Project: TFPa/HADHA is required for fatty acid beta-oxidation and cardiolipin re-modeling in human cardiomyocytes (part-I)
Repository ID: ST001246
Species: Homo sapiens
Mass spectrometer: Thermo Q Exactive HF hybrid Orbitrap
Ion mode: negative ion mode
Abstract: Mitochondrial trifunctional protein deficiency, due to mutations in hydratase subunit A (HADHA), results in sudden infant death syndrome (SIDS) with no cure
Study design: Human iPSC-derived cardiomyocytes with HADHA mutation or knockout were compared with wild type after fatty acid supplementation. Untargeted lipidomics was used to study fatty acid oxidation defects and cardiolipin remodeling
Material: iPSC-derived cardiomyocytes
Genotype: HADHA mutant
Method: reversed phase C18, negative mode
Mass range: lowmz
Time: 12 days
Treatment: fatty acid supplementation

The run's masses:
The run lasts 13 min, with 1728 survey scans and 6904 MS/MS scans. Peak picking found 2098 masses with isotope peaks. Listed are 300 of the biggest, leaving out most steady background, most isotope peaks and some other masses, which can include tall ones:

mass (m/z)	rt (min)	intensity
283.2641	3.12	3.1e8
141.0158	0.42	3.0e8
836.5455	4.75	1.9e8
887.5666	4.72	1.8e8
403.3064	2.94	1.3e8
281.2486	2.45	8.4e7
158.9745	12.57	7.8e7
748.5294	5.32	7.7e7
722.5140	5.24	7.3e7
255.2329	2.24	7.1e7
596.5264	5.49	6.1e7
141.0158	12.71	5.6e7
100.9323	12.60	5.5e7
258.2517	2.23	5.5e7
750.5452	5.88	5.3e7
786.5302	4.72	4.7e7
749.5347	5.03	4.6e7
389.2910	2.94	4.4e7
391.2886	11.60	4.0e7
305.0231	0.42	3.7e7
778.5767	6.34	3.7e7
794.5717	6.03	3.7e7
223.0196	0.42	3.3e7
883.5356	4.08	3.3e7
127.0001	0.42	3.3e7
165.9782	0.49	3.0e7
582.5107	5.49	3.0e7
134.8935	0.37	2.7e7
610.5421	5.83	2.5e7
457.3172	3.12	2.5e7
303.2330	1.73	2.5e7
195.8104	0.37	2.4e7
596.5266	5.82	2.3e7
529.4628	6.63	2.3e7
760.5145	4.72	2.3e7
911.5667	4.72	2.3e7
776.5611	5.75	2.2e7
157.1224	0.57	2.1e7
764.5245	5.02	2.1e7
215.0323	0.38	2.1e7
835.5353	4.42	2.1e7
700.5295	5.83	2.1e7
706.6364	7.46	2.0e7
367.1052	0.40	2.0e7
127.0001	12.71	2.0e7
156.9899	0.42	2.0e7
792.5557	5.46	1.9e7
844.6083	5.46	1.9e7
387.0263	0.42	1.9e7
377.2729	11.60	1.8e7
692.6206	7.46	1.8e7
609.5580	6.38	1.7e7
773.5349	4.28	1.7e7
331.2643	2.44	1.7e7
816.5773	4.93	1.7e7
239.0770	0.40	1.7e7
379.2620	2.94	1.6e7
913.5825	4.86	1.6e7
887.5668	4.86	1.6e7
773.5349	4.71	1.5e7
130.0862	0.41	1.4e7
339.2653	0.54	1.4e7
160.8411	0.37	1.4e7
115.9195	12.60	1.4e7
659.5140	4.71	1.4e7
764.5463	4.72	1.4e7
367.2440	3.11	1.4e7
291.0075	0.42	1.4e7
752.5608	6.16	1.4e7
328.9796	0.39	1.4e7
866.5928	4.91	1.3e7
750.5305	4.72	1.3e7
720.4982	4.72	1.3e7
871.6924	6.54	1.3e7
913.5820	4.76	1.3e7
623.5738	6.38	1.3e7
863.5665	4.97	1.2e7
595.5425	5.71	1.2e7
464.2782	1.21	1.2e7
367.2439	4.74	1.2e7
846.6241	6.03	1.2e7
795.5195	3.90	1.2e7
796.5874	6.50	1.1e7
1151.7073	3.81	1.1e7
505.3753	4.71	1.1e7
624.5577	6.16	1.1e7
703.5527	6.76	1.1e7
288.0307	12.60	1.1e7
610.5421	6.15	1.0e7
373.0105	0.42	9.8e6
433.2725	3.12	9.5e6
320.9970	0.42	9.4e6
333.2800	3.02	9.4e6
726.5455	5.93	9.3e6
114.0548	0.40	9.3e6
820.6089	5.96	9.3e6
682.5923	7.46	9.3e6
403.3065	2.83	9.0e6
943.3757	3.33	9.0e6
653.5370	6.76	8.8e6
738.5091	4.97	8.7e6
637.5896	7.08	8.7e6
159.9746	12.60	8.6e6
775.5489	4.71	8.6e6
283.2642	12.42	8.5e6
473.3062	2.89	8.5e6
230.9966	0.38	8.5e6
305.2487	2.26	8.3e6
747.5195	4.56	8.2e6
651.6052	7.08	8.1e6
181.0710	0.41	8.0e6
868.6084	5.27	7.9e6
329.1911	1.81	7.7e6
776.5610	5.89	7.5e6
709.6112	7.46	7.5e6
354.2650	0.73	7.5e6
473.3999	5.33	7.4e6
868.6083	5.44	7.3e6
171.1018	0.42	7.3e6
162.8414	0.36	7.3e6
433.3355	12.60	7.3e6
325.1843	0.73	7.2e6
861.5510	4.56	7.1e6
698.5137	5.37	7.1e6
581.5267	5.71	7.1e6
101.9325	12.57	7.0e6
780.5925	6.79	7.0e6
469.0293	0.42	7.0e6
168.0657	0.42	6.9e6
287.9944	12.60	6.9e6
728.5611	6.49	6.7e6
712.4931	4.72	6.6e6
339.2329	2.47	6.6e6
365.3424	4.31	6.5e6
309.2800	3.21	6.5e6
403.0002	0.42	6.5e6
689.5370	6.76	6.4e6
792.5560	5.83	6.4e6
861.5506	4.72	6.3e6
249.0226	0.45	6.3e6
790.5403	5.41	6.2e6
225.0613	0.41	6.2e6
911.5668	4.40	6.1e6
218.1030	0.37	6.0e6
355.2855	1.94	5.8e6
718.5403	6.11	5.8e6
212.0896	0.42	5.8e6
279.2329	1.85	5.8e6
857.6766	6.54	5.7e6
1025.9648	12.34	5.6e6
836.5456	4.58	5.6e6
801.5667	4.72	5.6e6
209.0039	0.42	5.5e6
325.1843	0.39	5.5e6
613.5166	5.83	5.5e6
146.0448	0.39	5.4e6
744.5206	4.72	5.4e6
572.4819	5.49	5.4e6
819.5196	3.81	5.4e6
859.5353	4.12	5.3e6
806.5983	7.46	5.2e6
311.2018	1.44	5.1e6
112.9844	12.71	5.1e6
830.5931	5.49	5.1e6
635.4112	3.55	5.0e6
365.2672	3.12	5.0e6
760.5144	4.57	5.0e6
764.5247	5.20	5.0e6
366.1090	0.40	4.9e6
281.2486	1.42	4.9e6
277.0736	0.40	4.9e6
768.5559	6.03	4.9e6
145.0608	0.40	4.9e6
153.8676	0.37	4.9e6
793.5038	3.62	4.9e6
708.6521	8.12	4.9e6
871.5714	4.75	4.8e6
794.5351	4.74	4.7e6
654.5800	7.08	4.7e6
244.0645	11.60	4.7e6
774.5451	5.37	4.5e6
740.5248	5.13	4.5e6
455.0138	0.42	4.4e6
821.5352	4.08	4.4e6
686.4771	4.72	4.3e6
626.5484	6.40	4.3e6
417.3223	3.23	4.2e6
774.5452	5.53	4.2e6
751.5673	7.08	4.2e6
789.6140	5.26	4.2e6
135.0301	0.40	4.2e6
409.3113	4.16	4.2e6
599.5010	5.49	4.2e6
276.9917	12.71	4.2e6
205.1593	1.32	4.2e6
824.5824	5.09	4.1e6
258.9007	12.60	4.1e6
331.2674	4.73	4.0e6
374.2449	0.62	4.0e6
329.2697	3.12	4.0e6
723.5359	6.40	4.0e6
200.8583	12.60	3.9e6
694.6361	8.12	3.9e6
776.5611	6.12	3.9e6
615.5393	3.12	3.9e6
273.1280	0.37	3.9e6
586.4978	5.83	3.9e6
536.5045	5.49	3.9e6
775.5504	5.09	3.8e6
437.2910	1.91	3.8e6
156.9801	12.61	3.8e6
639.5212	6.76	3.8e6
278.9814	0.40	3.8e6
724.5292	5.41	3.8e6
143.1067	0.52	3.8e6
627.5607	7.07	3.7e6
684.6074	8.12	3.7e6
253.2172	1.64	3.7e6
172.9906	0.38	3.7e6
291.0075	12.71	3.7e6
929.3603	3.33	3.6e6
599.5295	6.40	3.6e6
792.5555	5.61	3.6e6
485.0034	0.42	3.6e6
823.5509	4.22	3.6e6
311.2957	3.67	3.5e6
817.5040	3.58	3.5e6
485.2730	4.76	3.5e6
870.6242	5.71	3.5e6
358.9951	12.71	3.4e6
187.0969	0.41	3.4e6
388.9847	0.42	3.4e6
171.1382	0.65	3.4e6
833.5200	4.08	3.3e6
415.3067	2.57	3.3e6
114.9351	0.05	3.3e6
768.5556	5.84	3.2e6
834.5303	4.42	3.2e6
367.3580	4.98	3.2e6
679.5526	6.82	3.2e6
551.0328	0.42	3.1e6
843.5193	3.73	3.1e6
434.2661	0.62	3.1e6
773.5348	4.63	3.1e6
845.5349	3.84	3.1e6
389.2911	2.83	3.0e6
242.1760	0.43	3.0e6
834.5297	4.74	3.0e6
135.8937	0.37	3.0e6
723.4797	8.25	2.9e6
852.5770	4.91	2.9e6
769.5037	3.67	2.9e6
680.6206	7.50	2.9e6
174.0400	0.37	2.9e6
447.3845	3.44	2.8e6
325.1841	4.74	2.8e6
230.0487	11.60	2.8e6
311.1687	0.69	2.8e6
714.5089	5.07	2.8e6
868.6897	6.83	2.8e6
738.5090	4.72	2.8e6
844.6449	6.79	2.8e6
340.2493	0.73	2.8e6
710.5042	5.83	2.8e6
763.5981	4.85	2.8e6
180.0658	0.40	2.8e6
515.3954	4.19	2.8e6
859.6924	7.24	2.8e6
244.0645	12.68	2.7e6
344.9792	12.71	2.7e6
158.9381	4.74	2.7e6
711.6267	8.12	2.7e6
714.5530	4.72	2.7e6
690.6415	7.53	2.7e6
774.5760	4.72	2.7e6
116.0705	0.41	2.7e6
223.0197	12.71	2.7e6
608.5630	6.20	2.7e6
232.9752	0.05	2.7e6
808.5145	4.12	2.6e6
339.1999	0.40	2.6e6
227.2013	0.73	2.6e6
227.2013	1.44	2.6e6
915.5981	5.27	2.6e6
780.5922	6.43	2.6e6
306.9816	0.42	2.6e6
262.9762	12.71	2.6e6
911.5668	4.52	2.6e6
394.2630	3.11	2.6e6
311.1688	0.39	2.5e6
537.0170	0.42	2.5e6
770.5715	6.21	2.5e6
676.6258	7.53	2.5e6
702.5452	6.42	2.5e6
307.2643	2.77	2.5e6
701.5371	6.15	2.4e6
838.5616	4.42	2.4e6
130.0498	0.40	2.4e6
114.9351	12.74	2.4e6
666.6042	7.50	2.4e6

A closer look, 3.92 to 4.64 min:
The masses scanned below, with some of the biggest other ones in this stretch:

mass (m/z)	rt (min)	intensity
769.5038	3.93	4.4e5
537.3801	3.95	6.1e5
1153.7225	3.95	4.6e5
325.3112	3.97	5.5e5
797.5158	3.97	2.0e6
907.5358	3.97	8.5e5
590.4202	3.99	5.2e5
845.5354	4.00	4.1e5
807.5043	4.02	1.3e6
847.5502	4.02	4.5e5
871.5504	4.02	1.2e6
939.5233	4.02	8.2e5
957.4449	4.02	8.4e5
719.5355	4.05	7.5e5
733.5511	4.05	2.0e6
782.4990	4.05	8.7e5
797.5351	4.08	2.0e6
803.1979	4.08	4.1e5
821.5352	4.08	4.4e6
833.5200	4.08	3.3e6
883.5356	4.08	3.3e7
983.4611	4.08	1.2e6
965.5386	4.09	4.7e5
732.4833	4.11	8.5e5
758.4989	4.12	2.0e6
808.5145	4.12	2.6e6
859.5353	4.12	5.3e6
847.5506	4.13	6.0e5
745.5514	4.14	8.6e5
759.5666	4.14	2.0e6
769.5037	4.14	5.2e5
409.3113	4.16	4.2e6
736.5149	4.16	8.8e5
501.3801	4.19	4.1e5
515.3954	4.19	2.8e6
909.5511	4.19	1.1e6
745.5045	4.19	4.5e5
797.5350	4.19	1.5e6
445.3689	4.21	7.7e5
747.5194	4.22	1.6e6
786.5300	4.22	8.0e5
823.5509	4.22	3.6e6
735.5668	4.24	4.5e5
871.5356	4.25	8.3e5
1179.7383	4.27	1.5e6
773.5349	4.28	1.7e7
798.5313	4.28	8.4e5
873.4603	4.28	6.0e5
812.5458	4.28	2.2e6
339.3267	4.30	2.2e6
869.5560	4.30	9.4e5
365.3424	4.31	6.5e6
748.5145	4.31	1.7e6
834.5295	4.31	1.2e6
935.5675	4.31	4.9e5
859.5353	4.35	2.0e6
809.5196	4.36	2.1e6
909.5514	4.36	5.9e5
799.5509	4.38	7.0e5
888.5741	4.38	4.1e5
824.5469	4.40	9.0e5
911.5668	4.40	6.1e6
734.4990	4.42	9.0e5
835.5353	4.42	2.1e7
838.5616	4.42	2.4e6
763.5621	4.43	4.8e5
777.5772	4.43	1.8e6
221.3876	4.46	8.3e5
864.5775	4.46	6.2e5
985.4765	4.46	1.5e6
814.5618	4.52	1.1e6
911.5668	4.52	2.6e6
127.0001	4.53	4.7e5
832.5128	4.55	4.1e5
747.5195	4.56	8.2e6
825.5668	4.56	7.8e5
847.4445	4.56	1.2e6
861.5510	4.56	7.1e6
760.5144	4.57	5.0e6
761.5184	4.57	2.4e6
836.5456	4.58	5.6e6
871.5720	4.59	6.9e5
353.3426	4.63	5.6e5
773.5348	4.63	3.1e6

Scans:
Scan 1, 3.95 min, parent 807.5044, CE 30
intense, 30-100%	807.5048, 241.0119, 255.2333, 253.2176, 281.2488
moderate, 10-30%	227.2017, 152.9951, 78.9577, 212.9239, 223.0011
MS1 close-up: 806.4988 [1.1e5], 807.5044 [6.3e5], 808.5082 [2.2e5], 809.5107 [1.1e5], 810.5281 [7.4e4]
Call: PI 32:1, C41H77O13P, [M-H]-; phosphatidylinositol by its class-specific fragments. Only the total of carbons and double bonds is known.
Annotated peaks: 152.9951 = C3H6O5P- | 223.0011 = C6H8O7P- | 227.2017 = C14H27O2- | 241.0119 = C6H10O8P- | 253.2176 = C16H29O2- | 255.2333 = C16H31O2- | 281.2488 = C18H33O2- | 807.5048 = C41H76O13P- (precursor)

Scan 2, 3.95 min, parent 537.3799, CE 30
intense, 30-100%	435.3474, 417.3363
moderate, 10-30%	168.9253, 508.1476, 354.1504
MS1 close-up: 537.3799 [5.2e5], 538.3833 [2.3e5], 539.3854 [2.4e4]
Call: Best ion formula, uncertain: C31H53O7-. This scan alone may not settle the call.
Annotated peaks: 417.3363 = C27H45O3- | 435.3474 = C27H47O4-

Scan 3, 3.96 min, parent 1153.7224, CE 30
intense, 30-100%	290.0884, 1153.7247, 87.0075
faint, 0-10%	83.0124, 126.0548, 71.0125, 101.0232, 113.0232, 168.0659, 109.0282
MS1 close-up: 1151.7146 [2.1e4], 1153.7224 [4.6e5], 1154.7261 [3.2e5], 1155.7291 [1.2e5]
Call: C57H105N2O21-; most likely C57H106N2O21 as [M-H]-. No structure assigned.
Chance of each structure for C57H106N2O21 [M-H]-: GM3 d18:0/16:0, CCCCCCCCCCCCCCCC(=O)NC(COC1OC(CO)C(OC2OC(CO)C(O)C(OC3(C(=O)O)CC(O)C(NC(C)=O)C(C(O)C(O)CO)O3)C2O)C(O)C1O)C(O)CCCCCCCCCCCCCCC (26%) | GM3 d20:0/14:0, CCCCCCCCCCCCCCCCCC(O)C(COC1OC(CO)C(OC2OC(CO)C(O)C(OC3(C(=O)O)CC(O)C(NC(C)=O)C(C(O)C(O)CO)O3)C2O)C(O)C1O)NC(=O)CCCCCCCCCCCCC (16%) | CCCCCCCCCCCCCCCCCCC(=O)NC(COC1OC(CO)C(OC2OC(CO)C(O)C(OC3(C(=O)O)CC(O)C(NC(C)=O)C(C(O)C(O)CO)O3)C2O)C(O)C1O)C(O)CCCCCCCCCCCC (5%) | something else (53%)
Annotated peaks: 290.0884 = C11H16NO8- | 1153.7247 = C57H105N2O21- (precursor)

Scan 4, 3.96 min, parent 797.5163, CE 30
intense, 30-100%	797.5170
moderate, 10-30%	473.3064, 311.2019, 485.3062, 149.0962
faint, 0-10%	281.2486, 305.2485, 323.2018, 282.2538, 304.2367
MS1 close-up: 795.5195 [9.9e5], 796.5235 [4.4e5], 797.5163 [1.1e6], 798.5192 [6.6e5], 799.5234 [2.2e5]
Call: Best ion formula, uncertain: C54H69O5-. Likely class: Benzene and substituted derivatives.
Annotated peaks: 149.0962 = C10H13O- | 281.2486 = C18H33O2- | 305.2485 = C20H33O2- | 311.2019 = C21H27O2- | 323.2018 = C22H27O2- | 473.3064 = C32H41O3- | 485.3062 = C33H41O3- | 797.5170 = C54H69O5- (precursor)

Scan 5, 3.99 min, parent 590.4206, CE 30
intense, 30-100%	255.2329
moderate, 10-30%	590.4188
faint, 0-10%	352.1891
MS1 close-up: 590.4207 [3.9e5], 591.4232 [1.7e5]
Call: Probably PE O-26:1, C31H62NO7P, as [M-H]-.
Annotated peaks: 255.2329 = C16H31O2- | 352.1891 = C15H31NO6P- | 590.4188 = C31H61NO7P- (precursor)

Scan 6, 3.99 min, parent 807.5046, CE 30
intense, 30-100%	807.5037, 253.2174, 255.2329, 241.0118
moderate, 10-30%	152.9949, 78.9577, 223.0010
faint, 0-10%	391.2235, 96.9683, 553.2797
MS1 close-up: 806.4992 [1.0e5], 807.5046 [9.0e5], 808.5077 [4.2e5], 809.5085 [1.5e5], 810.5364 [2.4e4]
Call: PI 16:0_16:1, C41H77O13P, [M-H]-; phosphatidylinositol by its class-specific fragments. Double-bond positions are not determined.
Annotated peaks: 152.9949 = C3H6O5P- | 223.0010 = C6H8O7P- | 241.0118 = C6H10O8P- | 253.2174 = C16H29O2- | 255.2329 = C16H31O2- | 553.2797 = C25H46O11P- | 807.5037 = C41H76O13P- (precursor)

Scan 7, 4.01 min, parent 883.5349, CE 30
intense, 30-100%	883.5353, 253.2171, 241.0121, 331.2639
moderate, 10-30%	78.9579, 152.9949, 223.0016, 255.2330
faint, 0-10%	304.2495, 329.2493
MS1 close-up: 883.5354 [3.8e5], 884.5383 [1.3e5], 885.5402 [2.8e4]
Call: [M-H]- of PI 16:1_22:4, C47H81O13P (rule-based lipid annotation). Double-bond positions are not determined.
Annotated peaks: 152.9949 = C3H6O5P- | 223.0016 = C6H8O7P- | 241.0121 = C6H10O8P- | 253.2171 = C16H29O2- | 255.2330 = C16H31O2- | 329.2493 = C22H33O2- | 331.2639 = C22H35O2- | 883.5353 = C47H80O13P- (precursor)

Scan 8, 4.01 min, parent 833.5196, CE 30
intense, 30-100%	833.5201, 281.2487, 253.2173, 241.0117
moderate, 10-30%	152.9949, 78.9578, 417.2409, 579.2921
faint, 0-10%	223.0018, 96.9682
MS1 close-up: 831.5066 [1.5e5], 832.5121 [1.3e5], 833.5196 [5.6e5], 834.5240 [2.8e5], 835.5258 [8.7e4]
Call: Lipid: PI 16:1_18:1 (C43H79O13P, [M-H]-).
Annotated peaks: 152.9949 = C3H6O5P- | 223.0018 = C6H8O7P- | 241.0117 = C6H10O8P- | 253.2173 = C16H29O2- | 281.2487 = C18H33O2- | 417.2409 = C21H38O6P- | 579.2921 = C27H48O11P- | 833.5201 = C43H78O13P- (precursor)

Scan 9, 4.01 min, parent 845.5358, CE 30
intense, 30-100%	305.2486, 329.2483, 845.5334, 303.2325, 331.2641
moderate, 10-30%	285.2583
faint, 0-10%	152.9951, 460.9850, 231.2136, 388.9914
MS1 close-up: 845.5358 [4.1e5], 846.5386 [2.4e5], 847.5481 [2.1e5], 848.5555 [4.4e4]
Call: PG 42:8, C48H79O10P, [M-H]-; phosphatidylglycerol (or its isomer BMP) by its class-specific fragments. Only the total of carbons and double bonds is known.
Annotated peaks: 152.9951 = C3H6O5P- | 285.2583 = C21H33- | 303.2325 = C20H31O2- | 305.2486 = C20H33O2- | 329.2483 = C22H33O2- | 331.2641 = C22H35O2- | 845.5334 = C48H78O10P- (precursor)

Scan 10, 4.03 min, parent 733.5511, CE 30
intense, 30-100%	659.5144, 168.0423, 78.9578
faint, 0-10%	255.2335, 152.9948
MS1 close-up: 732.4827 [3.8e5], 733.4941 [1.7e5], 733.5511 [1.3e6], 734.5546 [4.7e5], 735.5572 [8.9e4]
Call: Lipid SM 32:1;O2 (C37H75N2O6P, [M+CH3COO]-); chains and positions are not fixed.
Annotated peaks: 168.0423 = C4H11NO4P- | 659.5144 = C36H72N2O6P- (C3H6O2 lost)

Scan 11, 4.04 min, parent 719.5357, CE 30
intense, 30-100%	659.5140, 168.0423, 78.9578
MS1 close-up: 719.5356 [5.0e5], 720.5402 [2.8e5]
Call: Comes out with scan 10, and the two masses fit one molecule, C37H75N2O6P, as [M+CH3COO]- there and [M+HCOO]- here. The ion is then C38H76N2O8P-.
Annotated peaks: 168.0423 = C4H11NO4P- | 659.5140 = C36H72N2O6P- (C2H4O2 lost)

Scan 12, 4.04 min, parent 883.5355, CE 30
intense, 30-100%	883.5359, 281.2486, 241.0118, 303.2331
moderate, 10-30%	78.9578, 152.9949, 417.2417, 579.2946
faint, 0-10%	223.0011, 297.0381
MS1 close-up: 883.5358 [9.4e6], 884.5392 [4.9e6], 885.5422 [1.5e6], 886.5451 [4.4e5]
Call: Level 3: PI 18:1_20:4 | C47H81O13P | [M-H]-. Double-bond positions are not determined.
Annotated peaks: 152.9949 = C3H6O5P- | 223.0011 = C6H8O7P- | 241.0118 = C6H10O8P- | 281.2486 = C18H33O2- | 297.0381 = C9H14O9P- | 303.2331 = C20H31O2- | 417.2417 = C21H38O6P- | 579.2946 = C27H48O11P- | 883.5359 = C47H80O13P- (precursor)

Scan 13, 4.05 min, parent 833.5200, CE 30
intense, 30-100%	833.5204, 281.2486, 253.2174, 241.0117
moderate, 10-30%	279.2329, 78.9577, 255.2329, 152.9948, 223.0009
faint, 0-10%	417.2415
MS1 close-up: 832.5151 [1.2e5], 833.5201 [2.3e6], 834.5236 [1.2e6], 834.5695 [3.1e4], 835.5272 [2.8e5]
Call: Level 3: PI 34:2 | C43H79O13P | [M-H]-.
Annotated peaks: 152.9948 = C3H6O5P- | 223.0009 = C6H8O7P- | 241.0117 = C6H10O8P- | 253.2174 = C16H29O2- | 255.2329 = C16H31O2- | 279.2329 = C18H31O2- | 281.2486 = C18H33O2- | 417.2415 = C21H38O6P- | 833.5204 = C43H78O13P- (precursor)

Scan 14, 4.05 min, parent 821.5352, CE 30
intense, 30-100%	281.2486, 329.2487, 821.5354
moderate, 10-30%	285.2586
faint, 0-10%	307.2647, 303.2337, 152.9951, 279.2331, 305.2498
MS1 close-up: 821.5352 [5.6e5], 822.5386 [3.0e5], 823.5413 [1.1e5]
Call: phosphatidylglycerol (or its isomer BMP); PG 18:1_22:5; C46H79O10P; [M-H]-. Double-bond positions are not determined.
Annotated peaks: 281.2486 = C18H33O2- | 285.2586 = C21H33- | 307.2647 = C20H35O2- | 329.2487 = C22H33O2- | 821.5354 = C46H78O10P- (precursor)

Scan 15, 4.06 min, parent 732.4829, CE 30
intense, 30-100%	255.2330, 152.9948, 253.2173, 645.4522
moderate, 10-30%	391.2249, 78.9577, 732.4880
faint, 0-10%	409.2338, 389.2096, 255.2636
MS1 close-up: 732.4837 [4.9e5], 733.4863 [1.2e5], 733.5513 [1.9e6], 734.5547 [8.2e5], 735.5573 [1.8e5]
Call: PS 16:0_16:1, C38H72NO10P, [M-H]-; phosphatidylserine by its class-specific fragments. Chain lengths come from the fragments; sn-positions and double-bond positions are open.
Annotated peaks: 152.9948 = C3H6O5P- | 253.2173 = C16H29O2- | 255.2330 = C16H31O2- | 389.2096 = C19H34O6P- | 391.2249 = C19H36O6P- | 732.4880 = C38H71NO10P- (precursor)

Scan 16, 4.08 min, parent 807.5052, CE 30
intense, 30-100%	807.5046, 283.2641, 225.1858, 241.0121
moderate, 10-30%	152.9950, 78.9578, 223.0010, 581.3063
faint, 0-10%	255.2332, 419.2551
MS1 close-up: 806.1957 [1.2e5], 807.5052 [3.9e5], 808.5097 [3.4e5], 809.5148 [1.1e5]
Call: Lipid: PI 14:1_18:0 (C41H77O13P, [M-H]-).
Annotated peaks: 152.9950 = C3H6O5P- | 223.0010 = C6H8O7P- | 225.1858 = C14H25O2- | 241.0121 = C6H10O8P- | 255.2332 = C16H31O2- | 283.2641 = C18H35O2- | 807.5046 = C41H76O13P- (precursor)

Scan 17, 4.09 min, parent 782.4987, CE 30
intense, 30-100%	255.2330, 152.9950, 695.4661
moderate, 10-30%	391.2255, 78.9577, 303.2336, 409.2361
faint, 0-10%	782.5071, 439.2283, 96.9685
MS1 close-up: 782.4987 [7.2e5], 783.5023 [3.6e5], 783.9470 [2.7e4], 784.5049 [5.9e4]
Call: The fragments point to phosphatidylserine: PS 16:0_20:4, C42H74NO10P, [M-H]-.
Annotated peaks: 152.9950 = C3H6O5P- | 255.2330 = C16H31O2- | 303.2336 = C20H31O2- | 391.2255 = C19H36O6P- | 409.2361 = C19H38O7P- | 695.4661 = C39H68O8P- (C3H5NO2 lost)

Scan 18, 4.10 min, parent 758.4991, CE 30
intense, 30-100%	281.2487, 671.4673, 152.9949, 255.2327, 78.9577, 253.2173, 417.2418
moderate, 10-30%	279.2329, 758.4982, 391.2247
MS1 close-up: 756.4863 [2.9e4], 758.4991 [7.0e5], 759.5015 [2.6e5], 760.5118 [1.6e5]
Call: Lipid: PS 34:2 (C40H74NO10P, [M-H]-).
Annotated peaks: 152.9949 = C3H6O5P- | 253.2173 = C16H29O2- | 255.2327 = C16H31O2- | 279.2329 = C18H31O2- | 281.2487 = C18H33O2- | 391.2247 = C19H36O6P- | 417.2418 = C21H38O6P- | 758.4982 = C40H73NO10P- (precursor)

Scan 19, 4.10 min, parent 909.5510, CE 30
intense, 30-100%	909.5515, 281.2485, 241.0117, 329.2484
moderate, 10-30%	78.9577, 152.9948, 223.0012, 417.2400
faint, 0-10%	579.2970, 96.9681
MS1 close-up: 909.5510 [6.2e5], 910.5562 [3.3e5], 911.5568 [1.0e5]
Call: PI 18:1_22:5, C49H83O13P, [M-H]-; phosphatidylinositol by its class-specific fragments.
Annotated peaks: 152.9948 = C3H6O5P- | 223.0012 = C6H8O7P- | 241.0117 = C6H10O8P- | 281.2485 = C18H33O2- | 329.2484 = C22H33O2- | 417.2400 = C21H38O6P- | 909.5515 = C49H82O13P- (precursor)

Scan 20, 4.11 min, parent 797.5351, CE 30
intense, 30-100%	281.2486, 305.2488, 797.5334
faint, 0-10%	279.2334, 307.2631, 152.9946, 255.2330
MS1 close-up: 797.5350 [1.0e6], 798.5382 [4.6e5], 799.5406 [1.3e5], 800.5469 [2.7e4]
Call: PG 18:1_20:3, C44H79O10P, [M-H]-; phosphatidylglycerol (or its isomer BMP) by its class-specific fragments.
Annotated peaks: 279.2334 = C18H31O2- | 281.2486 = C18H33O2- | 305.2488 = C20H33O2- | 797.5334 = C44H78O10P- (precursor)

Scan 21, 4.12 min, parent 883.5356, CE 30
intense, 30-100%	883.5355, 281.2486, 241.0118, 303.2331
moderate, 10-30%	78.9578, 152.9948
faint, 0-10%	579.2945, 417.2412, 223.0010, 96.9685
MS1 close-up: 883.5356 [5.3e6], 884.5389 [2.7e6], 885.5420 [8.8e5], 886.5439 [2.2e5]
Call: [M-H]- of PI 18:1_20:4, C47H81O13P (rule-based lipid annotation).
Annotated peaks: 152.9948 = C3H6O5P- | 223.0010 = C6H8O7P- | 241.0118 = C6H10O8P- | 281.2486 = C18H33O2- | 303.2331 = C20H31O2- | 417.2412 = C21H38O6P- | 579.2945 = C27H48O11P- | 883.5355 = C47H80O13P- (precursor)

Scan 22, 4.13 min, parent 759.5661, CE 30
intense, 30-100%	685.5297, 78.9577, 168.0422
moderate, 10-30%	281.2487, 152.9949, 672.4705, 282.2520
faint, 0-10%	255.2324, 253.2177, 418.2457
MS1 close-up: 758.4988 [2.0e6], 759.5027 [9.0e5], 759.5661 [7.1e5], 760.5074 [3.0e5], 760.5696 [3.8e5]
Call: C41H80N2O8P-; most likely C39H77N2O6P as [M+CH3COO]-. No structure assigned. Likely class: Sphingolipids. This scan alone may not settle the call. The spectrum may be mixed.
Annotated peaks: 168.0422 = C4H11NO4P- | 253.2177 = C16H29O2- | 255.2324 = C16H31O2- | 281.2487 = C18H33O2- | 685.5297 = C38H74N2O6P- (C3H6O2 lost)

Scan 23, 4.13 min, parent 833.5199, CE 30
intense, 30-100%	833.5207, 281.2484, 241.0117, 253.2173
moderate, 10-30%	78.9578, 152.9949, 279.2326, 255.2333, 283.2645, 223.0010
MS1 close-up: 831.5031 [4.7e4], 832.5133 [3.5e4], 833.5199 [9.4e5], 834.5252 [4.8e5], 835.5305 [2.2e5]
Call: Level 3: PI 16:1_18:1 | C43H79O13P | [M-H]-. Chain lengths come from the fragments; sn-positions and double-bond positions are open.
Annotated peaks: 152.9949 = C3H6O5P- | 223.0010 = C6H8O7P- | 241.0117 = C6H10O8P- | 253.2173 = C16H29O2- | 255.2333 = C16H31O2- | 279.2326 = C18H31O2- | 281.2484 = C18H33O2- | 283.2645 = C18H35O2- | 833.5207 = C43H78O13P- (precursor)

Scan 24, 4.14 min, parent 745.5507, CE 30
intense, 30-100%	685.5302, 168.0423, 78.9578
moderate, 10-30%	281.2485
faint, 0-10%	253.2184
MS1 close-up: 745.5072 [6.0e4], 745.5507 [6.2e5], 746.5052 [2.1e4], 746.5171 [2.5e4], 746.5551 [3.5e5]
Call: Appears at about the same time as scan 22, and together they fit one molecule, C39H77N2O6P, as [M+CH3COO]- there and [M+HCOO]- here. Lipid: SM 34:2;O2 (C39H77N2O6P, [M+HCOO]-). Sum composition; the individual chains are not resolved.
Annotated peaks: 168.0423 = C4H11NO4P- | 281.2485 = C18H33O2- | 685.5302 = C38H74N2O6P- (C2H4O2 lost)

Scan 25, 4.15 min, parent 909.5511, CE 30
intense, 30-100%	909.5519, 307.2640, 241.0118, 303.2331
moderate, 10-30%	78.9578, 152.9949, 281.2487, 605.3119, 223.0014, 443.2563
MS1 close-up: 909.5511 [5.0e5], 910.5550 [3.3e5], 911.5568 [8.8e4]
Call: PI 20:2_20:4, C49H83O13P, [M-H]-; phosphatidylinositol by its class-specific fragments. Chain lengths come from the fragments; sn-positions and double-bond positions are open.
Annotated peaks: 152.9949 = C3H6O5P- | 223.0014 = C6H8O7P- | 241.0118 = C6H10O8P- | 281.2487 = C18H33O2- | 303.2331 = C20H31O2- | 307.2640 = C20H35O2- | 443.2563 = C23H40O6P- | 909.5519 = C49H82O13P- (precursor)

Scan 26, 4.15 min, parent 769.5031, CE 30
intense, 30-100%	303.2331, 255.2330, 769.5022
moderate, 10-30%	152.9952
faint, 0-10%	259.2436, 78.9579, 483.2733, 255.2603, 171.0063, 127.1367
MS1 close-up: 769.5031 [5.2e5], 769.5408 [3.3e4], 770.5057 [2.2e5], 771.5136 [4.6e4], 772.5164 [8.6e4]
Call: Level 3: PG 16:0_20:4 | C42H75O10P | [M-H]-. Double-bond positions are not determined.
Annotated peaks: 152.9952 = C3H6O5P- | 255.2330 = C16H31O2- | 259.2436 = C19H31- | 303.2331 = C20H31O2- | 483.2733 = C22H44O9P- | 769.5022 = C42H74O10P- (precursor)

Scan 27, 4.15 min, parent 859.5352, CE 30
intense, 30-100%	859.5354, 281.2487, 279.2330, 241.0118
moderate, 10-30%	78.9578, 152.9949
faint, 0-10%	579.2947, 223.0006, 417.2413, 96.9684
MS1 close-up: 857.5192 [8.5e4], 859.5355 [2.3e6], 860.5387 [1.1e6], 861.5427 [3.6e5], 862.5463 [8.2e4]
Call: The fragments point to phosphatidylinositol: PI 18:1_18:2, C45H81O13P, [M-H]-.
Annotated peaks: 152.9949 = C3H6O5P- | 223.0006 = C6H8O7P- | 241.0118 = C6H10O8P- | 279.2330 = C18H31O2- | 281.2487 = C18H33O2- | 417.2413 = C21H38O6P- | 579.2947 = C27H48O11P- | 859.5354 = C45H80O13P- (precursor)

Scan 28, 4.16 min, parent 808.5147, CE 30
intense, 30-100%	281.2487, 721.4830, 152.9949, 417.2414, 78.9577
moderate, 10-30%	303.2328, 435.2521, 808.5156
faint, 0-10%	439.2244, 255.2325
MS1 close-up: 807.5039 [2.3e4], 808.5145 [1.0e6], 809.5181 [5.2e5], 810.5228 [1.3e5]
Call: Lipid: PS 18:1_20:4 (C44H76NO10P, [M-H]-). Chain lengths come from the fragments; sn-positions and double-bond positions are open.
Annotated peaks: 152.9949 = C3H6O5P- | 255.2325 = C16H31O2- | 281.2487 = C18H33O2- | 303.2328 = C20H31O2- | 417.2414 = C21H38O6P- | 435.2521 = C21H40O7P- | 439.2244 = C23H36O6P- | 808.5156 = C44H75NO10P- (precursor)

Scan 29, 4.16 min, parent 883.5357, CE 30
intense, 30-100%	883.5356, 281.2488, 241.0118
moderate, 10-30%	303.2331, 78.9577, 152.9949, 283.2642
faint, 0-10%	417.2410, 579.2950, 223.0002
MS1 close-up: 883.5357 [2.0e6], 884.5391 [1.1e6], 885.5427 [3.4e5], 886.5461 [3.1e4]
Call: phosphatidylinositol; PI 18:1_20:4; C47H81O13P; [M-H]-. Double-bond positions are not determined.
Annotated peaks: 152.9949 = C3H6O5P- | 241.0118 = C6H10O8P- | 281.2488 = C18H33O2- | 283.2642 = C18H35O2- | 303.2331 = C20H31O2- | 417.2410 = C21H38O6P- | 579.2950 = C27H48O11P- | 883.5356 = C47H80O13P- (precursor)

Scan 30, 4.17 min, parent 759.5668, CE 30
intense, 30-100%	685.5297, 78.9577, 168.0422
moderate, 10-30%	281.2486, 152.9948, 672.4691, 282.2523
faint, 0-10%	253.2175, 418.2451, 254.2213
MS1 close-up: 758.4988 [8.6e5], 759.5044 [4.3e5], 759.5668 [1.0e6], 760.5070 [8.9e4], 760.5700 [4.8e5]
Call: Elutes with scan 24, and the two masses fit one molecule, C39H77N2O6P, as [M+HCOO]- there and [M+CH3COO]- here. The ion is then C41H80N2O8P-.
Annotated peaks: 168.0422 = C4H11NO4P- | 253.2175 = C16H29O2- | 281.2486 = C18H33O2- | 685.5297 = C38H74N2O6P- (C3H6O2 lost)

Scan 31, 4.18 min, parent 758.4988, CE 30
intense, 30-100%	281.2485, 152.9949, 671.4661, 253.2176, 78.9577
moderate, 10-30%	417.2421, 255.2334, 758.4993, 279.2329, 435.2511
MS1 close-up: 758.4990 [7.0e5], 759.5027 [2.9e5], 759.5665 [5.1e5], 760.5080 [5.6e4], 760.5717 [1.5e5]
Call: phosphatidylserine; PS 34:2; C40H74NO10P; [M-H]-. Sum composition; the individual chains are not resolved.
Annotated peaks: 152.9949 = C3H6O5P- | 253.2176 = C16H29O2- | 255.2334 = C16H31O2- | 279.2329 = C18H31O2- | 281.2485 = C18H33O2- | 417.2421 = C21H38O6P- | 435.2511 = C21H40O7P- | 671.4661 = C37H68O8P- (C3H5NO2 lost) | 758.4993 = C40H73NO10P- (precursor)

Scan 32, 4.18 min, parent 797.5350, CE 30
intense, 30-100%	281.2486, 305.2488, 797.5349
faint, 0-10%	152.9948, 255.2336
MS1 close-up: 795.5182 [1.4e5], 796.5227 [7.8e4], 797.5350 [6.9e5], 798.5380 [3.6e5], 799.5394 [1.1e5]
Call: The fragments point to phosphatidylglycerol (or its isomer BMP): PG 18:1_20:3, C44H79O10P, [M-H]-.
Annotated peaks: 281.2486 = C18H33O2- | 305.2488 = C20H33O2- | 797.5349 = C44H78O10P- (precursor)

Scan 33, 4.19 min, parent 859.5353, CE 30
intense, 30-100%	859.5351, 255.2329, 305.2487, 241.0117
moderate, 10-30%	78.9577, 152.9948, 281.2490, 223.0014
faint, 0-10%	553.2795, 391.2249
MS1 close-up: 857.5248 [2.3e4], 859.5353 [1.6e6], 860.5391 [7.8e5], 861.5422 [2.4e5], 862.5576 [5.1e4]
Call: [M-H]- of PI 16:0_20:3, C45H81O13P (rule-based lipid annotation).
Annotated peaks: 152.9948 = C3H6O5P- | 223.0014 = C6H8O7P- | 241.0117 = C6H10O8P- | 255.2329 = C16H31O2- | 281.2490 = C18H33O2- | 305.2487 = C20H33O2- | 391.2249 = C19H36O6P- | 553.2795 = C25H46O11P- | 859.5351 = C45H80O13P- (precursor)

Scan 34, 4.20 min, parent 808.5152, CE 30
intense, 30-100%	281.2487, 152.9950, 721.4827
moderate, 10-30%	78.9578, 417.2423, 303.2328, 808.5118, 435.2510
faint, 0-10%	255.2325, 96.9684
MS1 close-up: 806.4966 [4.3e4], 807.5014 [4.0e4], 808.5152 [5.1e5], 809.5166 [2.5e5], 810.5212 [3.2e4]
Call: The fragments point to phosphatidylserine: PS 18:1_20:4, C44H76NO10P, [M-H]-.
Annotated peaks: 152.9950 = C3H6O5P- | 255.2325 = C16H31O2- | 281.2487 = C18H33O2- | 303.2328 = C20H31O2- | 417.2423 = C28H33O3- | 435.2510 = C21H40O7P- | 721.4827 = C41H70O8P- (C3H5NO2 lost) | 808.5118 = C44H75NO10P- (precursor)

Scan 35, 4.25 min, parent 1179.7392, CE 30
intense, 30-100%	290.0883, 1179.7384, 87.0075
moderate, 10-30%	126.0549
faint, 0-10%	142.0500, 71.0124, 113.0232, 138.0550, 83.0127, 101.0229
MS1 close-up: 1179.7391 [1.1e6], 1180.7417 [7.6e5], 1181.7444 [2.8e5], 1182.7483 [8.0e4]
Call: C59H107N2O21-; most likely C59H108N2O21 as [M-H]-. No structure assigned. Likely class: Sphingolipids.
Chance of each structure for C59H108N2O21 [M-H]-: GM3 d18:1/18:0, CCCCCCCCCCCCCC=CC(O)C(COC1OC(CO)C(OC2OC(CO)C(O)C(OC3(C(=O)O)CC(O)C(NC(C)=O)C(C(O)C(O)CO)O3)C2O)C(O)C1O)NC(=O)CCCCCCCCCCCCCCCCC (27%) | GM3 d20:1/16:0, CCCCCCCCCCCCCCCC=CC(O)C(COC1OC(CO)C(OC2OC(CO)C(O)C(OC3(C(=O)O)CC(O)C(NC(C)=O)C(C(O)C(O)CO)O3)C2O)C(O)C1O)NC(=O)CCCCCCCCCCCCCCC (13%) | CCCCCCCCCCCCCCCCC=CC(O)C(COC1OC(CO)C(OC2OC(CO)C(O)C(OC3(C(=O)O)CC(O)C(NC(C)=O)C(C(O)C(O)CO)O3)C2O)C(O)C1O)NC(=O)CCCCCCCCCCCCCC (4%) | CCCCCCCCCCCCCCCCCC=CC(O)C(COC1OC(CO)C(OC2OC(CO)C(O)C(OC3(C(=O)O)CC(O)C(NC(C)=O)C(C(O)C(O)CO)O3)C2O)C(O)C1O)NC(=O)CCCCCCCCCCCCC (4%) | CCCCCCCCCCC=CC(O)C(COC1OC(CO)C(OC2OC(CO)C(O)C(OC3(C(=O)O)CC(O)C(NC(C)=O)C(C(O)C(O)CO)O3)C2O)C(O)C1O)NC(=O)CCCCCCCCCCCCCCCCCCCC (3%) | something else (49%)
Annotated peaks: 138.0550 = C7H8NO2- | 142.0500 = C6H8NO3- | 290.0883 = C11H16NO8- | 1179.7384 = C59H107N2O21- (precursor)

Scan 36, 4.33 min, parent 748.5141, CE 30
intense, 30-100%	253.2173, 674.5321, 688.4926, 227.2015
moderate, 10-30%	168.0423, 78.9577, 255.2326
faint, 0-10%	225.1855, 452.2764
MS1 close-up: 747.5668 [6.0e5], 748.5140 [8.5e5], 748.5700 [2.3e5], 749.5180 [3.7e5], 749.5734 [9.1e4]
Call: Level 3: PC 14:0_16:1 | C38H74NO8P | [M+HCOO]-. Double-bond positions are not determined.
Annotated peaks: 168.0423 = C4H11NO4P- | 225.1855 = C14H25O2- | 227.2015 = C14H27O2- | 253.2173 = C16H29O2- | 255.2326 = C16H31O2- | 688.4926 = C37H71NO8P- (C2H4O2 lost)

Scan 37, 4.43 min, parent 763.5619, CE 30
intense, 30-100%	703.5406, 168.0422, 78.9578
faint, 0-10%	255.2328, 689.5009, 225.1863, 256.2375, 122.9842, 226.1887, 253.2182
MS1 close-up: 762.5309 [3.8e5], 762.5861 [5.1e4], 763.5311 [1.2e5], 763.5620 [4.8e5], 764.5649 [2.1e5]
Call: C40H80N2O9P-; most likely C39H79N2O7P as [M+HCOO]-. No structure assigned.
Annotated peaks: 168.0422 = C4H11NO4P- | 225.1863 = C14H25O2- | 255.2328 = C16H31O2- | 703.5406 = C38H76N2O7P- (C2H4O2 lost)

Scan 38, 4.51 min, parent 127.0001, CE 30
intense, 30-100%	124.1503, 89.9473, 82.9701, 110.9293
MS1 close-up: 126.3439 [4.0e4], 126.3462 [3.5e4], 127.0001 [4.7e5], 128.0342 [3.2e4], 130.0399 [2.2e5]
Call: Likely inorganic or metal-containing ion.

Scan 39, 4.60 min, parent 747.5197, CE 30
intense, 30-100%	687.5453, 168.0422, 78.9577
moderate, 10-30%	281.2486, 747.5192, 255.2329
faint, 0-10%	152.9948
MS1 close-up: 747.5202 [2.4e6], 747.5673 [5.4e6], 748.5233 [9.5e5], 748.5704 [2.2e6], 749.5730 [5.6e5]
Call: The ion is C40H76O10P-. This scan alone may not settle the call. The spectrum may be mixed.

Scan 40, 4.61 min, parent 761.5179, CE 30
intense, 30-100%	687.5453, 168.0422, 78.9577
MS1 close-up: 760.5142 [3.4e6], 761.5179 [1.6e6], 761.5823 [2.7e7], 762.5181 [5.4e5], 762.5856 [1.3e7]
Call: The ion is C40H75NO10P-. The selected precursor is its M+1 isotope peak. The spectrum may be mixed.

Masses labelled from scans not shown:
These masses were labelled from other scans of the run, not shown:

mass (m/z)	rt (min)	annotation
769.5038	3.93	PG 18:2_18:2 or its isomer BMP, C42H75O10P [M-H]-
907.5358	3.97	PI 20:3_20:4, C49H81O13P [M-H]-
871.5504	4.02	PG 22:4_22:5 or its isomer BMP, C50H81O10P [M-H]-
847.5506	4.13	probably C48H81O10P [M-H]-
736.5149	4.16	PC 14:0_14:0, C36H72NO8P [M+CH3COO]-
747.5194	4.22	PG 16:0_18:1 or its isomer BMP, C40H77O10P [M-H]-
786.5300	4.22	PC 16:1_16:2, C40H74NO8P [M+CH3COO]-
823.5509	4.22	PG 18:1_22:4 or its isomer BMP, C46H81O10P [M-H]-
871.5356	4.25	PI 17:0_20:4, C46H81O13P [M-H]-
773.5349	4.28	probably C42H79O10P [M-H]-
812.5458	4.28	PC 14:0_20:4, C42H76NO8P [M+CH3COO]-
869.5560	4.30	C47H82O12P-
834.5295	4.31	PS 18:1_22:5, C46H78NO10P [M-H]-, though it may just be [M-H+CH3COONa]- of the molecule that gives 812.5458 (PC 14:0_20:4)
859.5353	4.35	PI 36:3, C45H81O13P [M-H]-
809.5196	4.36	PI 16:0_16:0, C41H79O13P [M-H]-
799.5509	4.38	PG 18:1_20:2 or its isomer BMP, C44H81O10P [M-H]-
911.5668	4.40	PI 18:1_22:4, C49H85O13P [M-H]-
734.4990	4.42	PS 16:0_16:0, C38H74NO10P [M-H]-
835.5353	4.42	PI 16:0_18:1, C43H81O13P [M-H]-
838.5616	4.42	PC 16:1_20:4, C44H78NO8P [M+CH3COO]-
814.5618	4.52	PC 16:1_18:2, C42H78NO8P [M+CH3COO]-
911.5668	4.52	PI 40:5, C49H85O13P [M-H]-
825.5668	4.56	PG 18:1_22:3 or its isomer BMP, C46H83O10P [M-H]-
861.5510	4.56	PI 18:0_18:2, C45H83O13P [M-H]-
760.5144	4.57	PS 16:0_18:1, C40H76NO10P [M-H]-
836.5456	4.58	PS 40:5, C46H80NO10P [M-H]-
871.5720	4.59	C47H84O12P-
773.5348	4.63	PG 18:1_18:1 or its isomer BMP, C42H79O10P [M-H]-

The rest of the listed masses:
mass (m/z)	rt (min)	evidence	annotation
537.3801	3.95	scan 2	tentatively C31H53O7-
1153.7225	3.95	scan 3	probably C57H106N2O21 [M-H]-
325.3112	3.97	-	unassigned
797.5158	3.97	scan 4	tentatively C54H69O5-
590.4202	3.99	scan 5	likely PE O-26:1, C31H62NO7P [M-H]-
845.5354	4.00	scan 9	PG 42:8 or its isomer BMP, C48H79O10P [M-H]-
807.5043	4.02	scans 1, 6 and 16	PI 32:1, C41H77O13P [M-H]-
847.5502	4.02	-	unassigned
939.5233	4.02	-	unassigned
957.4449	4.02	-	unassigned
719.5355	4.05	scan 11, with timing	probably [M+HCOO]- of the molecule that gives 733.5511 (SM 32:1;O2)
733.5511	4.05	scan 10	SM 32:1;O2, C37H75N2O6P [M+CH3COO]-
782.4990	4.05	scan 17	PS 16:0_20:4, C42H74NO10P [M-H]-
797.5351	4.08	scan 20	PG 18:1_20:3 or its isomer BMP, C44H79O10P [M-H]-
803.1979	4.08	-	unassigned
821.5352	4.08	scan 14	PG 18:1_22:5 or its isomer BMP, C46H79O10P [M-H]-
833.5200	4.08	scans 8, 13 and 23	PI 16:1_18:1, C43H79O13P [M-H]-
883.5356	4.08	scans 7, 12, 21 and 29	PI 16:1_22:4, C47H81O13P [M-H]-
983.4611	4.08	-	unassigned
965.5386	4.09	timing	probably [M-H+CH3COONa]- of the molecule that gives 883.5356 (PI 16:1_22:4)
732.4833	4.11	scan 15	PS 16:0_16:1, C38H72NO10P [M-H]-
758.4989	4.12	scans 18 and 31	PS 34:2, C40H74NO10P [M-H]-
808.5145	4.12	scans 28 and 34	PS 18:1_20:4, C44H76NO10P [M-H]-
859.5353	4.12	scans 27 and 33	PI 18:1_18:2, C45H81O13P [M-H]-
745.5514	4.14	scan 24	SM 34:2;O2, C39H77N2O6P [M+HCOO]-
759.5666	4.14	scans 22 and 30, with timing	probably [M+CH3COO]- of the molecule that gives 745.5514 (SM 34:2;O2)
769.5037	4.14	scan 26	PG 16:0_20:4 or its isomer BMP, C42H75O10P [M-H]-
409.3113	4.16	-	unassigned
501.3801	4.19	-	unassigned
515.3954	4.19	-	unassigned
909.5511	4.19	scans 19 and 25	PI 18:1_22:5, C49H83O13P [M-H]-
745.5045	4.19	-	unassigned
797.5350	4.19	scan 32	PG 18:1_20:3 or its isomer BMP, C44H79O10P [M-H]-
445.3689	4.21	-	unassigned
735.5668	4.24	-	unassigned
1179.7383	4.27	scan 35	probably C59H108N2O21 [M-H]-
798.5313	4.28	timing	probably [M+HCOO]- of the molecule that gives 812.5458 (PC 14:0_20:4)
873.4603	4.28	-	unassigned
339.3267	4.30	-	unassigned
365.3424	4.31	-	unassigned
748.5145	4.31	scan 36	PC 14:0_16:1, C38H74NO8P [M+HCOO]-
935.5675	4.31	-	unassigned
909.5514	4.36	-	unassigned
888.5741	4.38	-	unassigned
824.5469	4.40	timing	probably [M+HCOO]- of the molecule that gives 838.5616 (PC 16:1_20:4)
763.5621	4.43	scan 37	probably C39H79N2O7P [M+HCOO]-
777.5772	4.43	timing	probably [M+CH3COO]- of the molecule that gives 763.5621 (C39H79N2O7P)
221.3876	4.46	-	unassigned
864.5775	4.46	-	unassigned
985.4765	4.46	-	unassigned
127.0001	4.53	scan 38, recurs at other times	probably an inorganic or metal-containing ion (perhaps background, or a peak's tail)
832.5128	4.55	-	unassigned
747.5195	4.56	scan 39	probably C40H76O10P- (the spectrum may be mixed)
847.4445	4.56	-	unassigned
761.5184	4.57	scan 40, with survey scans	probably an isotope peak of 760.5144
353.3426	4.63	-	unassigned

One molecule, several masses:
- At 4.05 min, 2 masses probably come from one molecule, SM 32:1;O2 (C37H75N2O6P): 733.5511 [M+CH3COO]- and 719.5355 [M+HCOO]-.
- At 4.08 min, 2 masses probably come from one molecule, PI 16:1_22:4 (C47H81O13P): 883.5356 [M-H]- and 965.5386 [M-H+CH3COONa]-.
- At 4.14 min, 2 masses probably come from one molecule, SM 34:2;O2 (C39H77N2O6P): 745.5514 [M+HCOO]- and 759.5666 [M+CH3COO]-.
- At 4.28 min, 2 masses probably come from one molecule, PC 14:0_20:4 (C42H76NO8P): 812.5458 [M+CH3COO]- and 798.5313 [M+HCOO]-.
- At 4.42 min, 2 masses probably come from one molecule, PC 16:1_20:4 (C44H78NO8P): 838.5616 [M+CH3COO]- and 824.5469 [M+HCOO]-.
- At 4.43 min, 2 masses probably come from one molecule, C39H79N2O7P: 763.5621 [M+HCOO]- and 777.5772 [M+CH3COO]-.